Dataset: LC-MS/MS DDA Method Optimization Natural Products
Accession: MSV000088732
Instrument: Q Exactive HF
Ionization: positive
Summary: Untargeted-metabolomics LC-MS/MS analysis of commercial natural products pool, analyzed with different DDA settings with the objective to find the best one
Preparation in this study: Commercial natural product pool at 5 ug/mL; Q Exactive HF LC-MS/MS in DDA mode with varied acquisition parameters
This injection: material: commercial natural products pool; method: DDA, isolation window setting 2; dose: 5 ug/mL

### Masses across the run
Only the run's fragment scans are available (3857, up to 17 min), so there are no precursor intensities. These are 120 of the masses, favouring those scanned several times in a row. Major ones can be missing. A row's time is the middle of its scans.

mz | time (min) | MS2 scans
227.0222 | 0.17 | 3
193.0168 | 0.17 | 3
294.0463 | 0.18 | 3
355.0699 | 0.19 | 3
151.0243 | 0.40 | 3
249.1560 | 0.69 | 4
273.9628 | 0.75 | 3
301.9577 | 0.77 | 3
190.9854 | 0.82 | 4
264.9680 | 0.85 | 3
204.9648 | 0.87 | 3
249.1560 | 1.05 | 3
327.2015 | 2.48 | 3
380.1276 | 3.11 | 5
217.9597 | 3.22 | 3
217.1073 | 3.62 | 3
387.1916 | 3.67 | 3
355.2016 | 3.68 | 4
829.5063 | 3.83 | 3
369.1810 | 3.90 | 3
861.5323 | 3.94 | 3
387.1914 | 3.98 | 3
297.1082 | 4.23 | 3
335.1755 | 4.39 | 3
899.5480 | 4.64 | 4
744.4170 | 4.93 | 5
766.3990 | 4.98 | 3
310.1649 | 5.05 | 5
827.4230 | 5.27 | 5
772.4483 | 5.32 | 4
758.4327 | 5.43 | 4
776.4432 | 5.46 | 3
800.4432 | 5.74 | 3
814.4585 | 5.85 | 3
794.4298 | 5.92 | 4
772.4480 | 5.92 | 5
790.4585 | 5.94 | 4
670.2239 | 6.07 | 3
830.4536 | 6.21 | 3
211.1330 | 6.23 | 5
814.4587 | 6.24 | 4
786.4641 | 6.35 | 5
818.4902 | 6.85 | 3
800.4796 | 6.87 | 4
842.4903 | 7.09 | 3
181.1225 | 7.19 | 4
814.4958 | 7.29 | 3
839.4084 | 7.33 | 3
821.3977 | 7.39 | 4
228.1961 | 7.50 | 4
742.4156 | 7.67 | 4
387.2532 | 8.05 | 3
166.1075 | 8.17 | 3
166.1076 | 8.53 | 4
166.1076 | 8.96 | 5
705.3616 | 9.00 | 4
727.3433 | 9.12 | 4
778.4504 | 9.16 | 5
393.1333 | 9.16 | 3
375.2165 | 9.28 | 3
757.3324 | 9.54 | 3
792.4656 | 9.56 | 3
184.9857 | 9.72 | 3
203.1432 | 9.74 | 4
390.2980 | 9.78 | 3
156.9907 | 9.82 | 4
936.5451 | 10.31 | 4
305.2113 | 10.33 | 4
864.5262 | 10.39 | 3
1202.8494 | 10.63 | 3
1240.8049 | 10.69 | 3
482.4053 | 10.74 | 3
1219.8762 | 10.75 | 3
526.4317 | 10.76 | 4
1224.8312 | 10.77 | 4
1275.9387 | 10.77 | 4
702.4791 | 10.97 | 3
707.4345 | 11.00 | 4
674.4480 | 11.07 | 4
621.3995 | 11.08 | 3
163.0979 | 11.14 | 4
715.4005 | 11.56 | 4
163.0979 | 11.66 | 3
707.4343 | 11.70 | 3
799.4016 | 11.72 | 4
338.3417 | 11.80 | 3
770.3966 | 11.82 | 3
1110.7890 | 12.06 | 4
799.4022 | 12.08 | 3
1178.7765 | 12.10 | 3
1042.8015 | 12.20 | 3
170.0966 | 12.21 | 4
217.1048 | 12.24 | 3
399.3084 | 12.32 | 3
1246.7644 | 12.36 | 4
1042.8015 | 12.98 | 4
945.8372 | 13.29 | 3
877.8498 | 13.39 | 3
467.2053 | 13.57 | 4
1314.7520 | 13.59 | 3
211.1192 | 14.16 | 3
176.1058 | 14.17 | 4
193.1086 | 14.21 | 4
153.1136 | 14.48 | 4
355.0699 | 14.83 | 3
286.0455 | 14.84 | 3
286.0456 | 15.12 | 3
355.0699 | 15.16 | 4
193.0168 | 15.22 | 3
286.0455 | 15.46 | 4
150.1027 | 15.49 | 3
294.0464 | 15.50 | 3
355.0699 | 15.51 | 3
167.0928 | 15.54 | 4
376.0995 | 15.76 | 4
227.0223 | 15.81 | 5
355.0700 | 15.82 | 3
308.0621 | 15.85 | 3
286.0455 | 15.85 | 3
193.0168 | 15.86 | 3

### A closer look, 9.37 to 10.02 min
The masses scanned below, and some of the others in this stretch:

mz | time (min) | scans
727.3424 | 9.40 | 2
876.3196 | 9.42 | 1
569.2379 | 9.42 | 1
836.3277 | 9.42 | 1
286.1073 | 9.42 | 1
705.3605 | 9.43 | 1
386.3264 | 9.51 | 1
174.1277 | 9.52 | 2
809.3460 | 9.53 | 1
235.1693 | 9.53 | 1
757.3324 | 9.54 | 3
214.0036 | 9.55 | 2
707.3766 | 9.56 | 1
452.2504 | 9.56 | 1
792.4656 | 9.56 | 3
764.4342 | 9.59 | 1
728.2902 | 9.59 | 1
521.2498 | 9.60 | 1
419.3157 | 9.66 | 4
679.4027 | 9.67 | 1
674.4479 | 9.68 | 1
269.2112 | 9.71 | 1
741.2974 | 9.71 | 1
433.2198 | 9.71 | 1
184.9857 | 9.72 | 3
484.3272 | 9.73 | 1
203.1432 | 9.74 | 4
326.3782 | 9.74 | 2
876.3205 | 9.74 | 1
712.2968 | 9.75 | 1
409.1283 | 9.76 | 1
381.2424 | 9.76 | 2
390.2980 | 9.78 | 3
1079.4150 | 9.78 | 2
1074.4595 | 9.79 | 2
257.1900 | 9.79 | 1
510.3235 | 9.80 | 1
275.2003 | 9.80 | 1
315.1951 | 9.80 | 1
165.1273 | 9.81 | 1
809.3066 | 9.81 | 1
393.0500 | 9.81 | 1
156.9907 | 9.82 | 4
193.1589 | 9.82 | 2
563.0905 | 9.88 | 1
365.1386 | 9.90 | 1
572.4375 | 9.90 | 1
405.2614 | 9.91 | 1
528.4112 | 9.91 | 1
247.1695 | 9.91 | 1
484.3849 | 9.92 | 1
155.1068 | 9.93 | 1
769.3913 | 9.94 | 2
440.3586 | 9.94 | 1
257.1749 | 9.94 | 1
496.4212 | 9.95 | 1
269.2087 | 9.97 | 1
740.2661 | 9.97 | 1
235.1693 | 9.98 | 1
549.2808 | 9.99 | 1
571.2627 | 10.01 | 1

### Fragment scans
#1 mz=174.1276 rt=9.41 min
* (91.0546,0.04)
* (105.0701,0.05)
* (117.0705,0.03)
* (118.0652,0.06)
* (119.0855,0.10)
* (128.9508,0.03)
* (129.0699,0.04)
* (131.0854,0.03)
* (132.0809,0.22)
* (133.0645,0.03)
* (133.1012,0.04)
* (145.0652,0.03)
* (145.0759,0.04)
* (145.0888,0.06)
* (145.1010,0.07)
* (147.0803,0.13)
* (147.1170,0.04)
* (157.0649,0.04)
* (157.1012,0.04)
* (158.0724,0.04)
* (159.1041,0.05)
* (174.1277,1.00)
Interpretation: Ion C12H16N+, likely [M+H]+ of C12H15N; structure open. Estimated probability 0.85.
Structure candidates for C12H15N [M+H]+, most likely first:
2,2,4-Trimethyl-1,2-dihydroquinoline, CC1=CC(C)(C)Nc2ccccc21 0.17
C=C(C)C1CC=C(C)C(=CC#N)C1 0.05
none of these 0.78
Fragment ions:
174.1277 precursor
159.1041 C11H13N+•
157.1012 C12H13+ loss of NH3
147.1170 C11H15+ loss of HCN
145.1010 C11H13+ loss of CH3N
145.0888 C10H11N+•
133.1012 C10H13+ loss of C2H3N
132.0809 C9H10N+ loss of C3H6
131.0854 C10H11+ loss of C2H5N
129.0699 C10H9+ loss of C2H7N
119.0855 C9H11+ loss of C3H5N
118.0652 C8H8N+ loss of C4H8
117.0705 C9H9+ loss of C3H7N
105.0701 C8H9+ loss of C4H7N
91.0546 C7H7+ loss of C5H9N

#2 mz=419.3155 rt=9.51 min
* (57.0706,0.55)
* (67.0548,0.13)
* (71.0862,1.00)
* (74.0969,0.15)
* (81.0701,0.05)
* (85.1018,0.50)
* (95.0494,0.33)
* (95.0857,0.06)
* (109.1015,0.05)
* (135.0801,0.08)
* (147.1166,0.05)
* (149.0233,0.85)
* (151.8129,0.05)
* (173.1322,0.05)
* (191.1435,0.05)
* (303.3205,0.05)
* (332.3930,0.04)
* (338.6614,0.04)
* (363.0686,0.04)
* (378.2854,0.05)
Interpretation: Ion C26H43O4+, likely [M+H]+ of C26H42O4; structure open. Estimated probability 0.94.
Fragment ions:
191.1435 C13H19O+
173.1322 C13H17+
149.0233 C8H5O3+
147.1166 C11H15+
135.0801 C9H11O+
109.1015 C8H13+
95.0857 C7H11+
95.0494 C6H7O+
85.1018 C6H13+
81.0701 C6H9+
71.0862 C5H11+
67.0548 C5H7+
57.0706 C4H9+

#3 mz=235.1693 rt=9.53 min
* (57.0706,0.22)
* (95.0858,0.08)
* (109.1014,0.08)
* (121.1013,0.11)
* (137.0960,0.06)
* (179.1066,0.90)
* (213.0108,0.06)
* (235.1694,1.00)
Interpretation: [M+H]+ of C15H22O2; a weak lead is 3,5-Ditert-butyl-4-hydroxybenzaldehyde, CC(C)(C)c1cc(C=O)cc(C(C)(C)C)c1O or something close to it. Estimated probability 0.56.
Structure candidates for C15H22O2 [M+H]+, most likely first:
3,5-Ditert-butyl-4-hydroxybenzaldehyde, CC(C)(C)c1cc(C=O)cc(C(C)(C)C)c1O 0.43
3,5-Di-tert-butylsalicylaldehyde, CC(C)(C)c1cc(C=O)c(O)c(C(C)(C)C)c1 0.06
none of these 0.51
Fragment ions:
235.1694 precursor
179.1066 C11H15O2+ loss of C4H8
137.0960 C9H13O+ loss of C6H10O
121.1013 C9H13+
109.1014 C8H13+
95.0858 C7H11+
57.0706 C4H9+

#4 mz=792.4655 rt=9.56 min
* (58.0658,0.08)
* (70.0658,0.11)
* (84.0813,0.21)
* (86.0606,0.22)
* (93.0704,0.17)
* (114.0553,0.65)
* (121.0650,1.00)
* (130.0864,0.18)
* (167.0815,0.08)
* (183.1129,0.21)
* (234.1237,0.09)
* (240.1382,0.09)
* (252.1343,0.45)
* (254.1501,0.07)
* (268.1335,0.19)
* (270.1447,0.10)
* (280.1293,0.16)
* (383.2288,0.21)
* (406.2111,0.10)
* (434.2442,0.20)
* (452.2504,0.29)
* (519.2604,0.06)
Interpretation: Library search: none. Formula: undetermined. Small ions: 167.0815 C8H11N2O2+, 130.0864 C6H12NO2+, 121.0650 C8H9O+, 114.0553 C5H8NO2+, 93.0704 C7H9+, 86.0606 C4H8NO+, 84.0813 C5H10N+.

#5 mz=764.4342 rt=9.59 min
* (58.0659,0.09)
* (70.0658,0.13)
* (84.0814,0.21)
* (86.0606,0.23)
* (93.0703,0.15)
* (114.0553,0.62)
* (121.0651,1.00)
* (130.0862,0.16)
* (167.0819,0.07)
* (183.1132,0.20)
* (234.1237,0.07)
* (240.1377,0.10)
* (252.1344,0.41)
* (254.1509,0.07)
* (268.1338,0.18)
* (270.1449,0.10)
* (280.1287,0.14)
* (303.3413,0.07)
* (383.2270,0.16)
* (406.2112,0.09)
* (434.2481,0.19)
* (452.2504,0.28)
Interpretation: Tentative composition C40H58N7O8+. Estimated probability 0.56.
Fragment ions:
452.2504 C21H34N5O6+
434.2481 C31H32NO+
270.1449 C12H20N3O4+
268.1338 C17H18NO2+
254.1509 C12H20N3O3+
252.1344 C12H18N3O3+
234.1237 C12H16N3O2+
183.1132 C9H15N2O2+
167.0819 C8H11N2O2+
130.0862 C6H12NO2+
121.0651 C8H9O+
114.0553 C5H8NO2+
93.0703 C7H9+
86.0606 C4H8NO+
84.0814 C5H10N+
70.0658 C4H8N+
58.0659 C3H8N+

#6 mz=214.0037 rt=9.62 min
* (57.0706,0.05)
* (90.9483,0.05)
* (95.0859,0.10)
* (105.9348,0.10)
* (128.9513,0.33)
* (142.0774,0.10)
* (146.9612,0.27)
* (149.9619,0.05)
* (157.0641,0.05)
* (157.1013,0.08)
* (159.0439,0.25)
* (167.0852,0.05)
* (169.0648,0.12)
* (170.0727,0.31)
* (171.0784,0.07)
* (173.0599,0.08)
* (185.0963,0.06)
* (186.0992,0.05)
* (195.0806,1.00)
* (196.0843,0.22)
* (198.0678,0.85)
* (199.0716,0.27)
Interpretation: Reads as inorganic or metal-containing ion. A better scan would help confirm this. Estimated probability 0.78.

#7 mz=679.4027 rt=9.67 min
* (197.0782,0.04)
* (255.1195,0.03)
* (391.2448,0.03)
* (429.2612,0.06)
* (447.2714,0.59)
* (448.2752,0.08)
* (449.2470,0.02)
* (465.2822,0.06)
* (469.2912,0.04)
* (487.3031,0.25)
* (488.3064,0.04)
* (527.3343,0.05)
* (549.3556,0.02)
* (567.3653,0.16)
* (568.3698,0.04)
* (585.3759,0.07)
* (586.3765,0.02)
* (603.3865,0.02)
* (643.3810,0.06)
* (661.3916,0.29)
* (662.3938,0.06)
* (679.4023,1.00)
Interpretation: [M+Na]+ of C35H60O11; a weak lead is Monensin B, COC(C(C)C(=O)O)C(C)C1OC2(CCC(C)(C3CCC(C)(C4OC(C5OC(O)(CO)C(C)CC5C)CC4C)O3)O2)CC(O)C1C or something close to it. Estimated probability 0.52.
Structure candidates for C35H60O11 [M+Na]+, most likely first:
Monensin B, COC(C(C)C(=O)O)C(C)C1OC2(CCC(C)(C3CCC(C)(C4OC(C5OC(O)(CO)C(C)CC5C)CC4C)O3)O2)CC(O)C1C 0.25
none of these 0.75
Fragment ions:
679.4023 precursor
661.3916 C35H58NaO10+ loss of H2O
585.3759 C33H54NaO7+ loss of C2H6O4
527.3343 C30H48NaO6+
487.3031 C27H44NaO6+
465.2822 C24H42NaO7+
447.2714 C24H40NaO6+
429.2612 C24H38NaO5+
197.0782 C8H14NaO4+

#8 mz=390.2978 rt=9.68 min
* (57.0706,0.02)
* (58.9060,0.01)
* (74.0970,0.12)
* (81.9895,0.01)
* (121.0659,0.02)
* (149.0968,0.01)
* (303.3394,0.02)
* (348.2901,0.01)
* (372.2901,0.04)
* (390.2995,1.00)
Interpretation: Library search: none. Tentative formulas, best first: C22H41NNaO3+, score 0.19. Small ions: 149.0968 C10H13O+, 74.0970 C4H12N+.

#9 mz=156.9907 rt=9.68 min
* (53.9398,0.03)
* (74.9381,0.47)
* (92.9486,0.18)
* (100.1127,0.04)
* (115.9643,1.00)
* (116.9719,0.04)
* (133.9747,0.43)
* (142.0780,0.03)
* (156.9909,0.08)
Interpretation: Reads as inorganic or metal-containing ion. Estimated probability 0.80.

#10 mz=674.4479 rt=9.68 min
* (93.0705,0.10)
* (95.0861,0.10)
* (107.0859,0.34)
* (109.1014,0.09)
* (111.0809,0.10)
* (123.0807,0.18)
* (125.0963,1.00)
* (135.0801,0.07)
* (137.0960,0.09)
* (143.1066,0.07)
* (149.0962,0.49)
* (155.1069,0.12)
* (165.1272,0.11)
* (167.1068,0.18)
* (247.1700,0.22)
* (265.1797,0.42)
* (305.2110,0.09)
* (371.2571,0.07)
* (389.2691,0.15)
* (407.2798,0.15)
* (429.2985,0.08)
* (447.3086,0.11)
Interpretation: Appears at about the same time as scan 7, and the two masses fit one molecule, C35H60O11, as [M+Na]+ there and [M+NH4]+ here. [M+NH4]+ of C35H60O11; a weak lead is Monensin B, COC(C(C)C(=O)O)C(C)C1OC2(CCC(C)(C3CCC(C)(C4OC(C5OC(O)(CO)C(C)CC5C)CC4C)O3)O2)CC(O)C1C or something close to it. Estimated probability 0.52.
Structure candidates for C35H60O11 [M+NH4]+, most likely first:
Monensin B, COC(C(C)C(=O)O)C(C)C1OC2(CCC(C)(C3CCC(C)(C4OC(C5OC(O)(CO)C(C)CC5C)CC4C)O3)O2)CC(O)C1C 0.24
CCC1(C2OC(C3OC(O)(CO)C(C)CC3C)CC2C)CCC(C2(C)CCC3(CC(O)C(C)C(C(C)C(O)C(C)C(=O)O)O3)O2)O1 0.05
none of these 0.71
Fragment ions:
407.2798 C24H39O5+
305.2110 C19H29O3+
265.1797 C16H25O3+
247.1700 C16H23O2+
167.1068 C10H15O2+
165.1272 C11H17O+
155.1069 C9H15O2+
149.0962 C10H13O+
143.1066 C8H15O2+
137.0960 C9H13O+
135.0801 C9H11O+
125.0963 C8H13O+
123.0807 C8H11O+
111.0809 C7H11O+
109.1014 C8H13+
107.0859 C8H11+
95.0861 C7H11+
93.0705 C7H9+

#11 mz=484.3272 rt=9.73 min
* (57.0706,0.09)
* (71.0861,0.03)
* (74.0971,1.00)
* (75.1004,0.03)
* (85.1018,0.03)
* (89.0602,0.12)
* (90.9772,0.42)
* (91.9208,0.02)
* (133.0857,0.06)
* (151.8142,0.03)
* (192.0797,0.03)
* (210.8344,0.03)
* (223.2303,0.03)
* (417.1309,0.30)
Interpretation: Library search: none. Formula: undetermined. Small ions: 133.0857 C6H13O3+, 89.0602 C4H9O2+.

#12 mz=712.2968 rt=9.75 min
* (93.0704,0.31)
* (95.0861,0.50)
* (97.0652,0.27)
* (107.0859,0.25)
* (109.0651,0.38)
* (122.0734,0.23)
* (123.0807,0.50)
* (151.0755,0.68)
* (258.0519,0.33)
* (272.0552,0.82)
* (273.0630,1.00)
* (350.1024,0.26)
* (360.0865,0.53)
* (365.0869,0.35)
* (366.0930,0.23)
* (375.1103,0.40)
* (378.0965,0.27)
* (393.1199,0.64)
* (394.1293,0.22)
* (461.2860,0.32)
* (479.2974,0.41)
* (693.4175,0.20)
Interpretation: [M+H]+ of C37H45NO13; a weak lead is Rifamycin R, COC1C=COC2(C)Oc3c(C)c(O)c4c(c3C2=O)C(=O)C=C(NC(=O)C(CO)=CC=CC(C)C(O)C(C)C(O)C(C)C(OC(C)=O)C1C)C4=O or something close to it. Estimated probability 0.52.
Fragment ions:
461.2860 C34H37O+
394.1293 C22H20NO6+
375.1103 C22H17NO5+•
365.0869 C17H17O9+
360.0865 C21H14NO5+
350.1024 C20H16NO5+
273.0630 C14H11NO5+•
272.0552 C14H10NO5+
258.0519 C14H10O5+•
151.0755 C9H11O2+
123.0807 C8H11O+
122.0734 C8H10O+•
109.0651 C7H9O+
107.0859 C8H11+
97.0652 C6H9O+
95.0861 C7H11+
93.0704 C7H9+

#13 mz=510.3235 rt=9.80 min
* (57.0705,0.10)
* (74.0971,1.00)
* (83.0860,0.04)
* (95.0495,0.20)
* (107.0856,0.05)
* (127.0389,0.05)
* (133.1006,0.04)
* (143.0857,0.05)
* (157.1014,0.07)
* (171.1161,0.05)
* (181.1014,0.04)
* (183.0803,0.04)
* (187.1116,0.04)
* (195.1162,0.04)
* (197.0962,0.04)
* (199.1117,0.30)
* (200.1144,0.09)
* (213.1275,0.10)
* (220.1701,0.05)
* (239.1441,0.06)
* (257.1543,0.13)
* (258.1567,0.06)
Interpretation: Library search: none. Formula: undetermined. Small ions: 157.1014 C12H13+, 143.0857 C11H11+, 127.0389 C6H7O3+, 95.0495 C6H7O+.

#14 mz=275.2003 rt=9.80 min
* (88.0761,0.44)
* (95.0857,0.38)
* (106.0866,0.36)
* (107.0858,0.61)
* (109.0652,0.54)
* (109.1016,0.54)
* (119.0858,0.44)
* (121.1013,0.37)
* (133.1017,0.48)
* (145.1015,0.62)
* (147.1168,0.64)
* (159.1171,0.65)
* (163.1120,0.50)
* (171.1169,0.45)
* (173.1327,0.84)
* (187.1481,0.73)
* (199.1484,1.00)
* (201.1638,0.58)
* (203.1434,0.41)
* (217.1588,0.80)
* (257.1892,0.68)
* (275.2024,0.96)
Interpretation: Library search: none. Formula: undetermined. Neutral losses: H2O to 257.1892. Small ions: 173.1327 C13H17+, 171.1169 C13H15+, 163.1120 C11H15O+, 159.1171 C12H15+, 147.1168 C11H15+, 145.1015 C11H13+, 133.1017 C10H13+, 121.1013 C9H13+, 119.0858 C9H11+, 109.1016 C8H13+, 109.0652 C7H9O+, 107.0858 C8H11+, 95.0857 C7H11+.

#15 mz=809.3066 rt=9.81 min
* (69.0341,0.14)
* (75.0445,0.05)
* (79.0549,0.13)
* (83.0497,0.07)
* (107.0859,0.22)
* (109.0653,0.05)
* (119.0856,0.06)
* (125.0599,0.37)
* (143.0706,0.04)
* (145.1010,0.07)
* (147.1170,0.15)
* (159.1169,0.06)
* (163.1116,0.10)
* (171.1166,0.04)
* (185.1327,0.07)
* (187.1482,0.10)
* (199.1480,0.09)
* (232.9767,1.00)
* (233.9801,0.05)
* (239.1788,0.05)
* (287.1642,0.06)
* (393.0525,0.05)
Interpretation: [M+H]+ of C41H54Cl2O12; a weak lead is CCc1c(Cl)c(O)c(Cl)c(O)c1C(=O)OC1C(C)OC(OCC2=CC=CCC(O)C(C)=CC(CC)C=C(C)C=C(C)C3CC(OC2=O)C(C)O3)C(OC)C1O or something close to it. Estimated probability 0.51.
Fragment ions:
393.0525 C22H14ClO5+
287.1642 C18H23O3+
232.9767 C9H7Cl2O3+
199.1480 C15H19+
187.1482 C14H19+
185.1327 C14H17+
171.1166 C13H15+
163.1116 C11H15O+
159.1169 C12H15+
147.1170 C11H15+
145.1010 C11H13+
143.0706 C7H11O3+
125.0599 C7H9O2+
119.0856 C9H11+
109.0653 C7H9O+
107.0859 C8H11+
83.0497 C5H7O+
79.0549 C6H7+
75.0445 C3H7O2+
69.0341 C4H5O+

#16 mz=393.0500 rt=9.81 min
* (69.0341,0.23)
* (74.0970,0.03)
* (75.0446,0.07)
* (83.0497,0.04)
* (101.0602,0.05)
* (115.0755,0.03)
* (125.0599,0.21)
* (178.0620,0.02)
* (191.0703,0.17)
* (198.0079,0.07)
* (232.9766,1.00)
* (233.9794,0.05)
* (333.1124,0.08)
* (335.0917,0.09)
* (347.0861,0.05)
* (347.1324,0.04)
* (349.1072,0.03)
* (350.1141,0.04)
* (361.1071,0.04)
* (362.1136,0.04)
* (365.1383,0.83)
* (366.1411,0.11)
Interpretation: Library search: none. Formula: undetermined. Small ions: 125.0599 C7H9O2+, 101.0602 C5H9O2+, 75.0446 C3H7O2+.

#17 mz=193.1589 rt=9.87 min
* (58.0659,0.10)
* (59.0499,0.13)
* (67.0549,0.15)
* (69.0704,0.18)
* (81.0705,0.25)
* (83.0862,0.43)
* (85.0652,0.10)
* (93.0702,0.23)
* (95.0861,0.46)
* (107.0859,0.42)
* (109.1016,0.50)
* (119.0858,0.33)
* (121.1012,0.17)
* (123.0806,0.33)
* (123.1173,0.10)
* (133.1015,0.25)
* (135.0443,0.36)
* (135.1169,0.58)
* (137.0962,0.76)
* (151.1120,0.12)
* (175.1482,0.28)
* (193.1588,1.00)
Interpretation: Ion C13H21O+, likely [M+H]+ of C13H20O; structure open. Estimated probability 0.80.
Structure candidates for C13H20O [M+H]+, most likely first:
beta-ionone, CC(=O)C=CC1=C(C)CCCC1(C)C 0.29
2-methyl-3-(2,6,6-trimethylcyclohex-2-en-1-yl)prop-2-enal, CC(C=O)=CC1C(C)=CCCC1(C)C 0.04
3a,6-dimethyl-6a-propan-2-yl-3,4-dihydro-1H-pentalen-2-one, CC1=CCC2(C)CC(=O)CC12C(C)C 0.04
CC(C)=C1CCC2(C)CC(=O)CC12C 0.03
none of these 0.60
Fragment ions:
193.1588 precursor
175.1482 C13H19+ loss of H2O
151.1120 C10H15O+ loss of C3H6
137.0962 C9H13O+ loss of C4H8
135.1169 C10H15+ loss of C3H6O
133.1015 C10H13+ loss of C3H8O
123.1173 C9H15+ loss of C4H6O
123.0806 C8H11O+ loss of C5H10
121.1012 C9H13+ loss of C4H8O
119.0858 C9H11+ loss of C4H10O
109.1016 C8H13+ loss of C5H8O
107.0859 C8H11+ loss of C5H10O
95.0861 C7H11+ loss of C6H10O
93.0702 C7H9+
85.0652 C5H9O+
83.0862 C6H11+
81.0705 C6H9+
69.0704 C5H9+
67.0549 C5H7+
59.0499 C3H7O+

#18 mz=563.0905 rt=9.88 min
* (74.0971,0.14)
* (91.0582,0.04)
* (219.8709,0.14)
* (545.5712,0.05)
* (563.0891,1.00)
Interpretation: Reads as siloxane background ion. A better scan would help confirm this. Estimated probability 0.93.

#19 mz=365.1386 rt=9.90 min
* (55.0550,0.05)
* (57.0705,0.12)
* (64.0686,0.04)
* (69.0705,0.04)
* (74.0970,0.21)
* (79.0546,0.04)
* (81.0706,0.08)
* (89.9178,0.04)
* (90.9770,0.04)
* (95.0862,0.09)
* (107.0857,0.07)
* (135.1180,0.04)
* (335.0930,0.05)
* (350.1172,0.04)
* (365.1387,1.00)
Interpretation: Ion C22H21O5+, likely [M+H]+ of C22H20O5; structure open. A better scan would help confirm this. Estimated probability 0.93.
Structure candidates for C22H20O5 [M+H]+, most likely first:
COc1ccc(-c2coc3c4c(ccc3c2=O)OC(C)(C)C=C4)cc1OC 0.40
COc1ccc(-c2cc(=O)c3ccc4c(c3o2)C=CC(C)(C)O4)cc1OC 0.04
COc1cccc(-c2cc(=O)c3ccc4c(c3o2)C=CC(C)(C)O4)c1OC 0.03
none of these 0.53
Fragment ions:
365.1387 precursor
135.1180 C10H15+
107.0857 C8H11+
95.0862 C7H11+
81.0706 C6H9+
79.0546 C6H7+
69.0705 C5H9+
57.0705 C4H9+
55.0550 C4H7+

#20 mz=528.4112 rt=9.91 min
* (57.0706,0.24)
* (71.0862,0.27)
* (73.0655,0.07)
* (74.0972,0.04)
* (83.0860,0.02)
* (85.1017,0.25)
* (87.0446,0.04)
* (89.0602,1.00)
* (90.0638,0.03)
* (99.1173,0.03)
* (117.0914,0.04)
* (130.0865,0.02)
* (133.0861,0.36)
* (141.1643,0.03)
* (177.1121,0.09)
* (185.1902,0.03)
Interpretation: [M+NH4]+ of C26H54O9; probably CCCCCCCCCCOCCOCCOCCOCCOCCOCCOCCOCCO or a near isomer. Estimated probability 0.71.
Fragment ions:
177.1121 C8H17O4+
133.0861 C6H13O3+
117.0914 C6H13O2+
89.0602 C4H9O2+
87.0446 C4H7O2+
85.1017 C6H13+
73.0655 C4H9O+
71.0862 C5H11+
57.0706 C4H9+

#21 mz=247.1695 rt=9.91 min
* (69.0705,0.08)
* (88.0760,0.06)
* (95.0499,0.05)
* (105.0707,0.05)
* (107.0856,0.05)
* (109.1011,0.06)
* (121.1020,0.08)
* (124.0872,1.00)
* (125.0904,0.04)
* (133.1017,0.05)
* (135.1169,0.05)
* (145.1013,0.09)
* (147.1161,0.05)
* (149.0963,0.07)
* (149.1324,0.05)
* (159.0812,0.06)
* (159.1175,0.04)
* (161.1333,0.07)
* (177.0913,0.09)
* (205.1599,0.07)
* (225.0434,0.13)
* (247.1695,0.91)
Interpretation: Composition C16H23O2+; not identified further.

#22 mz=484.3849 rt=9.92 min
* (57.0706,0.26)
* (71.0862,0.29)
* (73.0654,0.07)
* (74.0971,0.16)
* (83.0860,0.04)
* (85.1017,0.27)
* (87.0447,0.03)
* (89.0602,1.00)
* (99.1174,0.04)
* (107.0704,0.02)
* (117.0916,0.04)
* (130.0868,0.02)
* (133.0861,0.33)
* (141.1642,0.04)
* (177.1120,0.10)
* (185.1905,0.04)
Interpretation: [M+NH4]+ of C24H50O8; a weak lead is CCCCCCCCCCOCCOCCOCCOCCOCCOCCOCCO or something close to it. Estimated probability 0.67.
Fragment ions:
177.1120 C8H17O4+
133.0861 C6H13O3+
89.0602 C4H9O2+
85.1017 C6H13+
73.0654 C4H9O+
71.0862 C5H11+
57.0706 C4H9+

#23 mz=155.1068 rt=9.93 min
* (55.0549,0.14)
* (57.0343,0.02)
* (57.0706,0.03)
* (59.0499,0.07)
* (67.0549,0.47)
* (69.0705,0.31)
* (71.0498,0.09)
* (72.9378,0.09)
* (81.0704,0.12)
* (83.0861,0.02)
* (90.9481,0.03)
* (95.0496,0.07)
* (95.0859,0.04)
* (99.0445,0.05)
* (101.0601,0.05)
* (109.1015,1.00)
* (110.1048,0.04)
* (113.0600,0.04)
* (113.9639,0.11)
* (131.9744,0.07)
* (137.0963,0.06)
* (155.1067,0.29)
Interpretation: Ion C9H15O2+, likely [M+H]+ of C9H14O2; structure open. Estimated probability 0.89.
Fragment ions:
155.1067 precursor
137.0963 C9H13O+ loss of H2O
109.1015 C8H13+ loss of CH2O2
101.0601 C5H9O2+ loss of C4H6
99.0445 C5H7O2+ loss of C4H8
95.0496 C6H7O+ loss of C3H8O
81.0704 C6H9+ loss of C3H6O2
71.0498 C4H7O+ loss of C5H8O
69.0705 C5H9+ loss of C4H6O2
67.0549 C5H7+ loss of C4H8O2
59.0499 C3H7O+ loss of C6H8O
55.0549 C4H7+

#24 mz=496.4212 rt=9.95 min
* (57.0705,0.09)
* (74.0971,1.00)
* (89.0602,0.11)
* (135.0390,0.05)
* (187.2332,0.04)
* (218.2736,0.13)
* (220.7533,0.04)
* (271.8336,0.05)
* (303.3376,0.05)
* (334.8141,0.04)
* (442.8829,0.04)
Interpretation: Composition C26H58NO7+; not identified further. A better scan would help confirm this. Estimated probability 0.96.
Fragment ions:
57.0705 C4H9+

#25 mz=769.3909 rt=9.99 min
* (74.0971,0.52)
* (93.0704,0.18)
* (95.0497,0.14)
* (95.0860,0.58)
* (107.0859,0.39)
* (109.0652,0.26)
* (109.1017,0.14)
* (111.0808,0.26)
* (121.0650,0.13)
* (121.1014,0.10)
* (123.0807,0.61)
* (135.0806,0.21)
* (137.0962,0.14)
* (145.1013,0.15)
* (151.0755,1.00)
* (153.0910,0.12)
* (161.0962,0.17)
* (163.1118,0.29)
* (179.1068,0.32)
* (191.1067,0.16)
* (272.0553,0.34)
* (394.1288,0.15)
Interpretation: Ion C41H57N2O12+, likely [M+H]+ of C41H56N2O12; structure open. Estimated probability 0.86.
Structure candidates for C41H56N2O12 [M+H]+, most likely first:
CCN(CC)C(=O)COc1cc2c(O)c3c(O)c(C)c4c(c13)C(=O)C(C)(OC=CC(OC)C(C)C(O)C(C)C(O)C(C)C(O)C(C)C=CC=C(C)C(=O)N2)O4 0.29
CCCNCc1c2c(O)c3c(O)c(C)c4c(c3c1O)C(=O)C(C)(OC=CC(OC)C(C)C(OC(C)=O)C(C)C(O)C(C)C(O)C(C)C=CC=C(C)C(=O)N2)O4 0.07
none of these 0.64
Fragment ions:
394.1288 C22H20NO6+
272.0553 C14H10NO5+
191.1067 C12H15O2+
179.1068 C11H15O2+
163.1118 C11H15O+
161.0962 C11H13O+
153.0910 C9H13O2+
151.0755 C9H11O2+
145.1013 C11H13+
137.0962 C9H13O+
135.0806 C9H11O+
123.0807 C8H11O+
121.1014 C9H13+
121.0650 C8H9O+
111.0808 C7H11O+
109.1017 C8H13+
109.0652 C7H9O+
107.0859 C8H11+
95.0860 C7H11+
95.0497 C6H7O+
93.0704 C7H9+
74.0971 C4H12N+

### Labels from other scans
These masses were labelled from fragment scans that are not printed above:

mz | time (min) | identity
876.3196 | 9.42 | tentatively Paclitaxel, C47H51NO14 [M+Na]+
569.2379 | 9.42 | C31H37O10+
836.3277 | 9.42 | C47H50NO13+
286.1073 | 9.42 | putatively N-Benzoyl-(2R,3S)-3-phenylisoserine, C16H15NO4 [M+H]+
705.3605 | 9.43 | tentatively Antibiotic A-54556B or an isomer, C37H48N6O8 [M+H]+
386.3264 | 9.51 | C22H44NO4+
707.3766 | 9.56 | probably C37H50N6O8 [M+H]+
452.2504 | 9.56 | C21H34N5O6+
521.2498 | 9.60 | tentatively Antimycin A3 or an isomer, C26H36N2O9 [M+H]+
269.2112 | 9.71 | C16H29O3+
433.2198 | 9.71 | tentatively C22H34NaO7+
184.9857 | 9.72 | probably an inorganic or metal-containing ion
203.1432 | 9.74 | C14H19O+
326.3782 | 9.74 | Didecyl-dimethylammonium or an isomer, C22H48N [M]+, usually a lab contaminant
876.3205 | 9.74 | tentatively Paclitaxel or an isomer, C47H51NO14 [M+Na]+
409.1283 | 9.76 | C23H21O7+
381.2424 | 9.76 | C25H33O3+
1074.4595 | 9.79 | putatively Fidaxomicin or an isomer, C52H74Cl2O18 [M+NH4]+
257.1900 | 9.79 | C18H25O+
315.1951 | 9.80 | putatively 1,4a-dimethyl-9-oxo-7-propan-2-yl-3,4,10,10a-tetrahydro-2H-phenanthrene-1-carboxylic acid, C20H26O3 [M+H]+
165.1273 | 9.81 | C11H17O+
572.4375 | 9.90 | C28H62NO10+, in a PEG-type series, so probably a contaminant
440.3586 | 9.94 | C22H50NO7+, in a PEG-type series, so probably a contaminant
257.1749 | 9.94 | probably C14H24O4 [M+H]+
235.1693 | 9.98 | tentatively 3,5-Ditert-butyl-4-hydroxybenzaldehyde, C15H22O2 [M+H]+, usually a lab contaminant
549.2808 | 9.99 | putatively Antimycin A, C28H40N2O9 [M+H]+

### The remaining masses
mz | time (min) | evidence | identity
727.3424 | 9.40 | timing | probably [M+Na]+ of the molecule that gives 705.3605 (tentatively Antibiotic A-54556B or an isomer)
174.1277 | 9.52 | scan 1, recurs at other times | probably C12H15N [M+H]+ (perhaps background, or a peak's tail)
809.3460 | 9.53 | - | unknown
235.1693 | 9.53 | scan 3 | tentatively 3,5-Ditert-butyl-4-hydroxybenzaldehyde or an isomer, C15H22O2 [M+H]+, usually a lab contaminant
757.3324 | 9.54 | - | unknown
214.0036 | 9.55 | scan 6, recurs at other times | probably an inorganic or metal-containing ion (perhaps background, or a peak's tail)
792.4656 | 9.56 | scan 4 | unknown
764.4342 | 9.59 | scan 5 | tentatively C40H58N7O8+
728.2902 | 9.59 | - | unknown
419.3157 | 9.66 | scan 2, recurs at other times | probably C26H42O4 [M+H]+ (perhaps background, or a peak's tail)
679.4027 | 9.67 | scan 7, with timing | probably [M+Na]+ of the molecule that gives 674.4479 (tentatively Monensin B or an isomer)
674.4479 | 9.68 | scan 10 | tentatively Monensin B or an isomer, C35H60O11 [M+NH4]+
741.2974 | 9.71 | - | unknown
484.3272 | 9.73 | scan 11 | unknown
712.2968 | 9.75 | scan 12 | tentatively Rifamycin R or an isomer, C37H45NO13 [M+H]+
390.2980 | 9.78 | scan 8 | unknown
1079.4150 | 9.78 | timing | probably [M+Na]+ of the molecule that gives 1074.4595 (putatively Fidaxomicin or an isomer)
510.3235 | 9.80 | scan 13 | unknown
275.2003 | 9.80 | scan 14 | unknown
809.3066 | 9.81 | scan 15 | tentatively CCc1c(Cl)c(O)c(Cl)c(O)c1C(=O)OC1C(C)OC(OCC2=CC=CCC(O)C(C)=CC(CC)C=C(C)C=C(C)C3CC(OC2=O)C(C)O3)C(OC)C1O or an isomer, C41H54Cl2O12 [M+H]+
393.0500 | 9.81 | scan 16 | unknown
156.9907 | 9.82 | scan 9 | probably an inorganic or metal-containing ion
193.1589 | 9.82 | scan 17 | probably C13H20O [M+H]+
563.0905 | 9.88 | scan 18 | probably a siloxane background ion
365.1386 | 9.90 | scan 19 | probably C22H20O5 [M+H]+
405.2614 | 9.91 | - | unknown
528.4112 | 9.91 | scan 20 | likely CCCCCCCCCCOCCOCCOCCOCCOCCOCCOCCOCCO or an isomer, C26H54O9 [M+NH4]+, usually a lab contaminant
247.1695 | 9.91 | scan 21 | probably C16H23O2+
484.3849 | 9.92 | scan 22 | tentatively CCCCCCCCCCOCCOCCOCCOCCOCCOCCOCCO or an isomer, C24H50O8 [M+NH4]+, usually a lab contaminant
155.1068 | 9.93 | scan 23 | probably C9H14O2 [M+H]+
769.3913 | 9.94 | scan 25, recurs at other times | probably C41H56N2O12 [M+H]+ (perhaps background, or a peak's tail)
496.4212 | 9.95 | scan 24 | probably C26H58NO7+
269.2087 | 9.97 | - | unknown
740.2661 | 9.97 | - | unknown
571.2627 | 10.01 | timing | probably [M+Na]+ of the molecule that gives 549.2808 (putatively Antimycin A)

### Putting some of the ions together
- At 9.43 min, 2 masses probably come from one molecule, tentatively Antibiotic A-54556B or an isomer (C37H48N6O8): 705.3605 [M+H]+ and 727.3424 [M+Na]+.
- At 9.68 min, 2 masses probably come from one molecule, tentatively Monensin B or an isomer (C35H60O11): 674.4479 [M+NH4]+ and 679.4027 [M+Na]+.
- At 9.79 min, 2 masses probably come from one molecule, putatively Fidaxomicin or an isomer (C52H74Cl2O18): 1074.4595 [M+NH4]+ and 1079.4150 [M+Na]+.
- At 9.99 min, 2 masses probably come from one molecule, putatively Antimycin A (C28H40N2O9): 549.2808 [M+H]+ and 571.2627 [M+Na]+.